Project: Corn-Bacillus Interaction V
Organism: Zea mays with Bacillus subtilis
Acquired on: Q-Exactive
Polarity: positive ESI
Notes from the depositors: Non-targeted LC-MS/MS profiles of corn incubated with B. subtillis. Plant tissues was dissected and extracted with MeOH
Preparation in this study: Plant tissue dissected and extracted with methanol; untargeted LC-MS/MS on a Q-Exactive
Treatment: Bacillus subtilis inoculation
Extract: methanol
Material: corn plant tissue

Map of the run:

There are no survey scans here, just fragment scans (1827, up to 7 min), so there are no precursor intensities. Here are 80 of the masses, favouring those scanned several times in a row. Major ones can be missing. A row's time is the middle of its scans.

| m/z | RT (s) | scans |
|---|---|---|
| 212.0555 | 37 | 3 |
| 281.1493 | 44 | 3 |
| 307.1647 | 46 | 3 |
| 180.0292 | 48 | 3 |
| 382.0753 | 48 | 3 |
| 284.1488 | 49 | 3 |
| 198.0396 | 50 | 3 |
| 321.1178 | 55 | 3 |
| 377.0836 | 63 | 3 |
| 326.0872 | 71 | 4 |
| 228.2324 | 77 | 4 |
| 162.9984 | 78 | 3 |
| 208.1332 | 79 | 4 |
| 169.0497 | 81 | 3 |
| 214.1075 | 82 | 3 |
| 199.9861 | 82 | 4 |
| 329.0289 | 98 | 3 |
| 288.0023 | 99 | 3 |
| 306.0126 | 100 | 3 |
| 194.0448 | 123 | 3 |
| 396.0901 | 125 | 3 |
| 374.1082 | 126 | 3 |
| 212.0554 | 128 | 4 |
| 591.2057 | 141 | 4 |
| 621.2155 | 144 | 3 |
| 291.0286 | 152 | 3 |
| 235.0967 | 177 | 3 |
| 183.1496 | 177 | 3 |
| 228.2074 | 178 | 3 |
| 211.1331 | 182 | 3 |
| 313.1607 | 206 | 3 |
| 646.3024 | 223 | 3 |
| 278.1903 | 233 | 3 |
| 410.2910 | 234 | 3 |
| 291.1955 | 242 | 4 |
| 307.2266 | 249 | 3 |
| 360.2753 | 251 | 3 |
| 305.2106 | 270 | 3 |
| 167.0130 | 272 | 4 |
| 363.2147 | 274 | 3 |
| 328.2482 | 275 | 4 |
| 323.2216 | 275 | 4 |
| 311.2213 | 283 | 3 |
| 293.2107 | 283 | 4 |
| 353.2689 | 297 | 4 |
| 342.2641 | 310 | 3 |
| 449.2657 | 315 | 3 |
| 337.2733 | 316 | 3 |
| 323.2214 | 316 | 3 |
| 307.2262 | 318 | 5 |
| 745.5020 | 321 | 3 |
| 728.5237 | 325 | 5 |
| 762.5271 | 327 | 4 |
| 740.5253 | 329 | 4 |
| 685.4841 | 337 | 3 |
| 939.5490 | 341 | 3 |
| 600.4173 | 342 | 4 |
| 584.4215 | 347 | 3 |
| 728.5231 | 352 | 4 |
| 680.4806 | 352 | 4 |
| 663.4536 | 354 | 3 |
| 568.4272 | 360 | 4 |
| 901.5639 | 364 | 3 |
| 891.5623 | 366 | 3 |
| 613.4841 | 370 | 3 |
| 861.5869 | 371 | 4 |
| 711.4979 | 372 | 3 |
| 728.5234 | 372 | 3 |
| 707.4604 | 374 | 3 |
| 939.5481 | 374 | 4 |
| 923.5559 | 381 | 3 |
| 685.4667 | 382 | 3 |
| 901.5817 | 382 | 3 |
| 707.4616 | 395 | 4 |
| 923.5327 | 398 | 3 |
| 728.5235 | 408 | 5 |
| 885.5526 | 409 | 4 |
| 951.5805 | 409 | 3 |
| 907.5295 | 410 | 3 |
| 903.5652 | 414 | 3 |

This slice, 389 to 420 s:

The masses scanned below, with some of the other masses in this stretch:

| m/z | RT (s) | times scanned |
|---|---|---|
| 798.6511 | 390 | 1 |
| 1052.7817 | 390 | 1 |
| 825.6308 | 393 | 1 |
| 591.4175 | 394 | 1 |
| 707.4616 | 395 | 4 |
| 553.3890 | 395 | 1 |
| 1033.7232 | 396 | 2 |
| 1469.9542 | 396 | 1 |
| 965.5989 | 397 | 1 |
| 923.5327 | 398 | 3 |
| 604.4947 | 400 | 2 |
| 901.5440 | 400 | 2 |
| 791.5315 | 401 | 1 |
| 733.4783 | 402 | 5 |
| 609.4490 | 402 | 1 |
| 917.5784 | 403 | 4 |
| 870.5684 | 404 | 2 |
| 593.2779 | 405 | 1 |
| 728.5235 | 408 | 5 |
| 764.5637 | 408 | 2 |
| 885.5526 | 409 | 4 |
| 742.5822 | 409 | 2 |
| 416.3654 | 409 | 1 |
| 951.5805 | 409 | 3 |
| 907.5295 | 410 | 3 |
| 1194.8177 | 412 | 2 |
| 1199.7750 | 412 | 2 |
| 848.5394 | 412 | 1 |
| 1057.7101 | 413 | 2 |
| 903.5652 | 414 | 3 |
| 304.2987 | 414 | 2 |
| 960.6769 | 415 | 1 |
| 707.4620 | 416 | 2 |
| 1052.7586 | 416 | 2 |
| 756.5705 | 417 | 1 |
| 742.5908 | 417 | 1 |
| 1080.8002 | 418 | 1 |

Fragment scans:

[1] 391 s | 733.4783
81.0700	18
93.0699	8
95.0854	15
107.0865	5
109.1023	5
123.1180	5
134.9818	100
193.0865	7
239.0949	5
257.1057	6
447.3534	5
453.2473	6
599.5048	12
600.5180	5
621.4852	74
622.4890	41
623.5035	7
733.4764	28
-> [M+Na]+ of C40H71O8P; a weak lead is CCCCCC=CCC=CCCCCCCCC(=O)OCC(COP(=O)(O)OC)OC(=O)CCCCCCCC=CCC=CCCCCC or something close to it. A better scan would help confirm this. Confidence 0.58.
Peaks:
- 81.0700 C6H9+
- 93.0699 C7H9+
- 95.0854 C7H11+
- 107.0865 C8H11+
- 134.9818 CH5NaO4P+
- 193.0865 C11H13O3+
- 623.5035 C39H68NaO4+
- 733.4764 precursor

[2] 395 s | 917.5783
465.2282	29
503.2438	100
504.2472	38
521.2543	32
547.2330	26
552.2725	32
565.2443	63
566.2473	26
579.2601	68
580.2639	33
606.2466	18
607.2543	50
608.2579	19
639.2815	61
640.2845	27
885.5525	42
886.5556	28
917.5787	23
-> Tentative composition C56H77N4O7+. Confidence 0.54.
Peaks:
- 547.2330 C33H31N4O4+
- 565.2443 C33H33N4O5+
- 579.2601 C34H35N4O5+
- 606.2466 C37H36NO7+
- 607.2543 C35H35N4O6+
- 639.2815 C36H39N4O7+
- 885.5525 C55H73N4O6+ loss of CH4O
- 886.5556 C55H74N4O6+•
- 917.5787 precursor
Candidates for C56H76N4O7 [M+H]+, with the chance of each:
- 26% C=Cc1c(C)c2cc3nc(c4c5nc(cc6[nH]c(cc1[nH]2)c(C)c6CC)C(C)=C5C(=O)OC4(OC)C(=O)OC)C(CCC(=O)OCC=C(C)CCCC(C)CCCC(C)CCCC(C)C)C3C
- 4% C=Cc1c2[nH]c(c1C)C=C1N=C(C(=C(O)C(=O)OC)C3=NC(=CC4=NC(=C2)C(C)=C4CC)C(C)=C3C(=O)OC)C(CCC(=O)OCC=C(C)CCCC(C)CCCC(C)CCCC(C)C)C1C
- 70% something else

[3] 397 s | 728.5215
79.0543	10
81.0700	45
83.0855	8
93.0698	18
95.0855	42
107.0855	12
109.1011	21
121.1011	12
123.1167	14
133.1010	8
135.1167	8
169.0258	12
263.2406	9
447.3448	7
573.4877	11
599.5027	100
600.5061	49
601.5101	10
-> [M+NH4]+ of C40H71O8P; probably CCCCCC=CCC=CCCCCCCCC(=O)OCC(COP(=O)(O)OC)OC(=O)CCCCCCCC=CCC=CCCCCC or a near isomer. Confidence 0.72.
Peaks:
- 79.0543 C6H7+
- 81.0700 C6H9+
- 83.0855 C6H11+
- 93.0698 C7H9+
- 95.0855 C7H11+
- 107.0855 C8H11+
- 109.1011 C8H13+
- 121.1011 C9H13+
- 123.1167 C9H15+
- 133.1010 C10H13+
- 135.1167 C10H15+
- 169.0258 C4H10O5P+
- 447.3448 C28H47O4+
- 573.4877 C37H65O4+
- 599.5027 C39H67O4+

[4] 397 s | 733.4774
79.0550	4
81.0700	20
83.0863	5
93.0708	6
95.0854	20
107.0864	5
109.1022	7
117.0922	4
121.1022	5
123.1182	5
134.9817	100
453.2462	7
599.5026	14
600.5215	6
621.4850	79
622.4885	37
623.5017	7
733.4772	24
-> [M+Na]+ of C40H71O8P; a weak lead is CCCCCC=CCC=CCCCCCCCC(=O)OCC(COP(=O)(O)OC)OC(=O)CCCCCCCC=CCC=CCCCCC or something close to it. Confidence 0.61.
Peaks:
- 79.0550 C6H7+
- 81.0700 C6H9+
- 83.0863 C6H11+
- 93.0708 C7H9+
- 95.0854 C7H11+
- 107.0864 C8H11+
- 109.1022 C8H13+
- 121.1022 C9H13+
- 134.9817 CH5NaO4P+
- 623.5017 C39H68NaO4+
- 733.4772 precursor

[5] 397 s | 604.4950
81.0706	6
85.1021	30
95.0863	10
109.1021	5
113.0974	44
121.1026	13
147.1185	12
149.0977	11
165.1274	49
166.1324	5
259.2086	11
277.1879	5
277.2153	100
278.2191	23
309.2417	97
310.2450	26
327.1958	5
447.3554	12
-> C37H66NO5+; most likely C37H62O5 as [M+NH4]+. No structure assigned. Confidence 0.78.
Peaks:
- 81.0706 C6H9+
- 85.1021 C6H13+
- 95.0863 C7H11+
- 109.1021 C8H13+
- 165.1274 C11H17O+
- 277.2153 C18H29O2+
- 309.2417 C19H33O3+
- 327.1958 C21H27O3+

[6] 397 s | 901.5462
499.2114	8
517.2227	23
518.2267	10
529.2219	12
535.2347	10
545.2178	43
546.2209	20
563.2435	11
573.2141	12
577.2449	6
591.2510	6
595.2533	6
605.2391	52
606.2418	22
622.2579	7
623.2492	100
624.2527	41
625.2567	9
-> C55H73N4O7+; most likely C55H72N4O7 as [M+H]+. No structure assigned. Confidence 0.89. Class: Tetrapyrroles and derivatives.
Peaks:
- 535.2347 C32H31N4O4+
- 545.2178 C33H29N4O4+
- 563.2435 C36H35O6+
- 573.2141 C34H29N4O5+
- 577.2449 C34H33N4O5+
- 591.2510 C36H35N2O6+
- 595.2533 C34H35N4O6+
- 605.2391 C35H33N4O6+
- 622.2579 C36H36N3O7+
- 623.2492 C35H35N4O7+
Candidates for C55H72N4O7 [M+H]+, with the chance of each:
- 25% C=Cc1c(C)c2cc3nc(c4c5[nH]c(cc6nc(cc1[nH]2)C(C=O)=C6CC)c(C)c5C(=O)C4(O)C(=O)OC)C(CCC(=O)OCC=C(C)CCCC(C)CCCC(C)CCCC(C)C)C3C
- 75% something else

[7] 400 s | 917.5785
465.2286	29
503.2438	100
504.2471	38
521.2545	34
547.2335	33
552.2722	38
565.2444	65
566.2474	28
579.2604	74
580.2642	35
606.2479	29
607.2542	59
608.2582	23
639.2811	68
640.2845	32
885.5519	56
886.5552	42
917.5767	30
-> Tentative composition C56H77N4O7+. Confidence 0.54.
Peaks:
- 547.2335 C33H31N4O4+
- 565.2444 C33H33N4O5+
- 579.2604 C34H35N4O5+
- 606.2479 C37H36NO7+
- 607.2542 C35H35N4O6+
- 639.2811 C36H39N4O7+
- 885.5519 C55H73N4O6+ loss of CH4O
- 917.5767 precursor
Candidates for C56H76N4O7 [M+H]+, with the chance of each:
- 26% C=Cc1c(C)c2cc3nc(c4c5nc(cc6[nH]c(cc1[nH]2)c(C)c6CC)C(C)=C5C(=O)OC4(OC)C(=O)OC)C(CCC(=O)OCC=C(C)CCCC(C)CCCC(C)CCCC(C)C)C3C
- 4% C=Cc1c2[nH]c(c1C)C=C1N=C(C(=C(O)C(=O)OC)C3=NC(=CC4=NC(=C2)C(C)=C4CC)C(C)=C3C(=O)OC)C(CCC(=O)OCC=C(C)CCCC(C)CCCC(C)CCCC(C)C)C1C
- 70% something else

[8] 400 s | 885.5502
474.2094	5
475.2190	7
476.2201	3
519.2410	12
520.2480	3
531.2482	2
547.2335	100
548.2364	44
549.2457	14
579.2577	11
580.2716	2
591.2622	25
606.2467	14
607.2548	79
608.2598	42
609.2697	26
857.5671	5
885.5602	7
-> C55H73N4O6+; most likely C55H72N4O6 as [M+H]+. No structure assigned. Confidence 0.88. Class: Tetrapyrroles and derivatives.
Peaks:
- 475.2190 C35H27N2+
- 519.2410 C32H31N4O3+
- 547.2335 C33H31N4O4+
- 579.2577 C34H35N4O5+
- 591.2622 C35H35N4O5+
- 606.2467 C35H34N4O6+•
- 607.2548 C35H35N4O6+
- 608.2598 C35H36N4O6+•
- 609.2697 C35H37N4O6+
- 885.5602 precursor

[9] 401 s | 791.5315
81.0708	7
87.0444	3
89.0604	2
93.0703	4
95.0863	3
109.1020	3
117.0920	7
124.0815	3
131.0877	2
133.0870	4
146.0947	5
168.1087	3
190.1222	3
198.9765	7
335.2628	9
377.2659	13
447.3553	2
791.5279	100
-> Tentative composition C45H75O11+.

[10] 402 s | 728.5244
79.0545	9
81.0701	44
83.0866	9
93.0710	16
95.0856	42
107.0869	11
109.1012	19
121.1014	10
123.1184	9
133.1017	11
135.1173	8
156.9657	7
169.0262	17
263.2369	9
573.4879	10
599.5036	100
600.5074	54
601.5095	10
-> [M+NH4]+ of C40H71O8P; probably CCCCCC=CCC=CCCCCCCCC(=O)OCC(COP(=O)(O)OC)OC(=O)CCCCCCCC=CCC=CCCCCC or a near isomer. Confidence 0.72.
Peaks:
- 79.0545 C6H7+
- 81.0701 C6H9+
- 93.0710 C7H9+
- 95.0856 C7H11+
- 109.1012 C8H13+
- 121.1014 C9H13+
- 133.1017 C10H13+
- 135.1173 C10H15+
- 169.0262 C4H10O5P+
- 263.2369 C18H31O+
- 573.4879 C37H65O4+
- 599.5036 C39H67O4+
- 600.5074 C39H68O4+•

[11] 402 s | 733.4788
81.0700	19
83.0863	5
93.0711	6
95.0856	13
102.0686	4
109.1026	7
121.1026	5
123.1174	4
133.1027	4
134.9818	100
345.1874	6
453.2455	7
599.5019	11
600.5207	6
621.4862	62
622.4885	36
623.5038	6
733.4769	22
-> [M+Na]+ of C40H71O8P; a weak lead is CCCCCC=CCC=CCCCCCCCC(=O)OCC(COP(=O)(O)OC)OC(=O)CCCCCCCC=CCC=CCCCCC or something close to it. A better scan would help confirm this. Confidence 0.58.
Peaks:
- 81.0700 C6H9+
- 83.0863 C6H11+
- 95.0856 C7H11+
- 123.1174 C9H15+
- 134.9818 CH5NaO4P+
- 623.5038 C39H68NaO4+
- 733.4769 precursor

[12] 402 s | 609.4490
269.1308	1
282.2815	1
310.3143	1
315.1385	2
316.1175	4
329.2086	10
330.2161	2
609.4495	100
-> Appears at about the same time as scan 5, and the two masses fit one molecule, C37H62O5, as [M+NH4]+ there and [M+Na]+ here. The ion is then C37H62NaO5+.
Peaks:
- 329.2086 C19H30NaO3+
- 330.2161 C19H31NaO3+•
- 609.4495 precursor

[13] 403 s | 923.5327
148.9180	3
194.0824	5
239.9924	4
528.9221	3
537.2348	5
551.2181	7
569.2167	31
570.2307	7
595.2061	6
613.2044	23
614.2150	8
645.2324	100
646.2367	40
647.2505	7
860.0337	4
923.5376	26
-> Elutes with scan 6, and together they fit one molecule, C55H72N4O7, as [M+H]+ there and [M+Na]+ here. So this ion is probably C55H72N4NaO7+.
Peaks:
- 194.0824 C10H12NO3+
- 570.2307 C37H32NO5+
- 595.2061 C37H32NaO6+
- 613.2044 C34H30N4NaO6+
- 923.5376 precursor

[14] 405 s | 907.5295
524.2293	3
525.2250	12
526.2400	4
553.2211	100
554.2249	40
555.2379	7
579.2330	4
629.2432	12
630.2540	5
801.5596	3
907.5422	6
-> Appears at about the same time as scan 8, and together they fit one molecule, C55H72N4O6, as [M+H]+ there and [M+Na]+ here. The ion is then C55H72N4NaO6+.
Peaks:
- 630.2540 C36H37N3NaO6+
- 907.5422 precursor
Candidates for C55H72N4O6 [M+Na]+, with the chance of each:
- 13% Pheophytin-b, C=Cc1c(C)c2cc3nc(c4c5[nH]c(cc6nc(cc1[nH]2)C(C=O)=C6CC)c(C)c5C(=O)C4C(=O)OC)C(CCC(=O)OCC=C(C)CCCC(C)CCCC(C)CCCC(C)C)C3C
- 87% something else

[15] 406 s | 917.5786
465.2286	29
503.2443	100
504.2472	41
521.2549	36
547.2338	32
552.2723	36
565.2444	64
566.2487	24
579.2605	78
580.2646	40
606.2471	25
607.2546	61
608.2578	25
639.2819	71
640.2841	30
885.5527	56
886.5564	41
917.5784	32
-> Tentative composition C56H77N4O7+. Confidence 0.54.
Peaks:
- 547.2338 C33H31N4O4+
- 565.2444 C33H33N4O5+
- 579.2605 C34H35N4O5+
- 580.2646 C34H36N4O5+•
- 606.2471 C37H36NO7+
- 607.2546 C35H35N4O6+
- 639.2819 C36H39N4O7+
- 885.5527 C55H73N4O6+ loss of CH4O
- 886.5564 C55H74N4O6+•
- 917.5784 precursor
Candidates for C56H76N4O7 [M+H]+, with the chance of each:
- 26% C=Cc1c(C)c2cc3nc(c4c5nc(cc6[nH]c(cc1[nH]2)c(C)c6CC)C(C)=C5C(=O)OC4(OC)C(=O)OC)C(CCC(=O)OCC=C(C)CCCC(C)CCCC(C)CCCC(C)C)C3C
- 4% C=Cc1c2[nH]c(c1C)C=C1N=C(C(=C(O)C(=O)OC)C3=NC(=CC4=NC(=C2)C(C)=C4CC)C(C)=C3C(=O)OC)C(CCC(=O)OCC=C(C)CCCC(C)CCCC(C)CCCC(C)C)C1C
- 70% something else

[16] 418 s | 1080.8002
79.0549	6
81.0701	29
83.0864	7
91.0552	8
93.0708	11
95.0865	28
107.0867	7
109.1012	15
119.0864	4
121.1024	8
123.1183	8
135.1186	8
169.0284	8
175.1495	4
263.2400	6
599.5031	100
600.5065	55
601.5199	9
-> Low-mass fragments fit 109.1012 C8H13+, 95.0865 C7H11+, 93.0708 C7H9+, 91.0552 C7H7+, 83.0864 C6H11+, 81.0701 C6H9+, 79.0549 C6H7+.

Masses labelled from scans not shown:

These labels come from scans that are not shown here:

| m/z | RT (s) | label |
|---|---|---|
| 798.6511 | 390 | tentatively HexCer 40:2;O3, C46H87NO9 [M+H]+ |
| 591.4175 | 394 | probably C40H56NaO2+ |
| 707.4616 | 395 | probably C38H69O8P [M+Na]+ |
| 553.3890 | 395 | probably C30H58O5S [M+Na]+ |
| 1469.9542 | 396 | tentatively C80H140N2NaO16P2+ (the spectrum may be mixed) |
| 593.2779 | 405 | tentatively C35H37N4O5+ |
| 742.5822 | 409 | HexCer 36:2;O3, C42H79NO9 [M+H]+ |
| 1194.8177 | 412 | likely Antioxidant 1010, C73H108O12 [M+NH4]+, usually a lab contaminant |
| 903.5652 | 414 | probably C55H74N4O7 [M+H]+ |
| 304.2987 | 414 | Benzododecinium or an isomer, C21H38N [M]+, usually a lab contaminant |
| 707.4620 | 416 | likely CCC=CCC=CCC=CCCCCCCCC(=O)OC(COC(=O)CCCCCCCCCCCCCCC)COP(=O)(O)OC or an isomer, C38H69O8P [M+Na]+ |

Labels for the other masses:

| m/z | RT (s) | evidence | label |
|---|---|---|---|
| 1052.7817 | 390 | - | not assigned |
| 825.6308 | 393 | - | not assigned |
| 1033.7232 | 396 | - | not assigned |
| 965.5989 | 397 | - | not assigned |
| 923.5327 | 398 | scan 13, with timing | probably [M+Na]+ of the molecule that gives 901.5440 (C55H72N4O7) |
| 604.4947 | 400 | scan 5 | probably C37H62O5 [M+NH4]+ |
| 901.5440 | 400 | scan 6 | probably C55H72N4O7 [M+H]+ |
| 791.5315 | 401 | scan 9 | tentatively C45H75O11+ |
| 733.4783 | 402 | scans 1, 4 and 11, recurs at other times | tentatively CCCCCC=CCC=CCCCCCCCC(=O)OCC(COP(=O)(O)OC)OC(=O)CCCCCCCC=CCC=CCCCCC or an isomer, C40H71O8P [M+Na]+ (perhaps background, or a peak's tail) |
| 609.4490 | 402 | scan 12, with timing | probably [M+Na]+ of the molecule that gives 604.4947 (C37H62O5) |
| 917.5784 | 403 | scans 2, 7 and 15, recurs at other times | tentatively C56H77N4O7+ (perhaps background, or a peak's tail) |
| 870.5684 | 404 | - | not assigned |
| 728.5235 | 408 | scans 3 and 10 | likely CCCCCC=CCC=CCCCCCCCC(=O)OCC(COP(=O)(O)OC)OC(=O)CCCCCCCC=CCC=CCCCCC or an isomer, C40H71O8P [M+NH4]+ |
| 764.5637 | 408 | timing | probably [M+Na]+ of the molecule that gives 742.5822 (HexCer 36:2;O3) |
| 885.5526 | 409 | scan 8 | probably C55H72N4O6 [M+H]+ |
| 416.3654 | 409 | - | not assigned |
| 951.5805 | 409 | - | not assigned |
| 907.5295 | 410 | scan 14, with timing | probably [M+Na]+ of the molecule that gives 885.5526 (C55H72N4O6) |
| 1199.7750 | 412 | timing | probably [M+Na]+ of the molecule that gives 1194.8177 (likely Antioxidant 1010), usually a lab contaminant |
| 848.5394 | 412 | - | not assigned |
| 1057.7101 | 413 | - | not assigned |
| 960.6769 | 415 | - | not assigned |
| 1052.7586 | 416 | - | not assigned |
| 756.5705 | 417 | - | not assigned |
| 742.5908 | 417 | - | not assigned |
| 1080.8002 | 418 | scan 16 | not assigned |

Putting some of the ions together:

- At 400 s, 2 masses probably come from one molecule, C37H62O5: 604.4947 [M+NH4]+ and 609.4490 [M+Na]+.
- At 400 s, 2 masses probably come from one molecule, C55H72N4O7: 901.5440 [M+H]+ and 923.5327 [M+Na]+.
- At 409 s, 2 masses probably come from one molecule, C55H72N4O6: 885.5526 [M+H]+ and 907.5295 [M+Na]+.
- At 409 s, 2 masses probably come from one molecule, HexCer 36:2;O3 (C42H79NO9): 742.5822 [M+H]+ and 764.5637 [M+Na]+.
- At 412 s, 2 masses probably come from one molecule, likely Antioxidant 1010 (C73H108O12), usually a lab contaminant: 1194.8177 [M+NH4]+ and 1199.7750 [M+Na]+.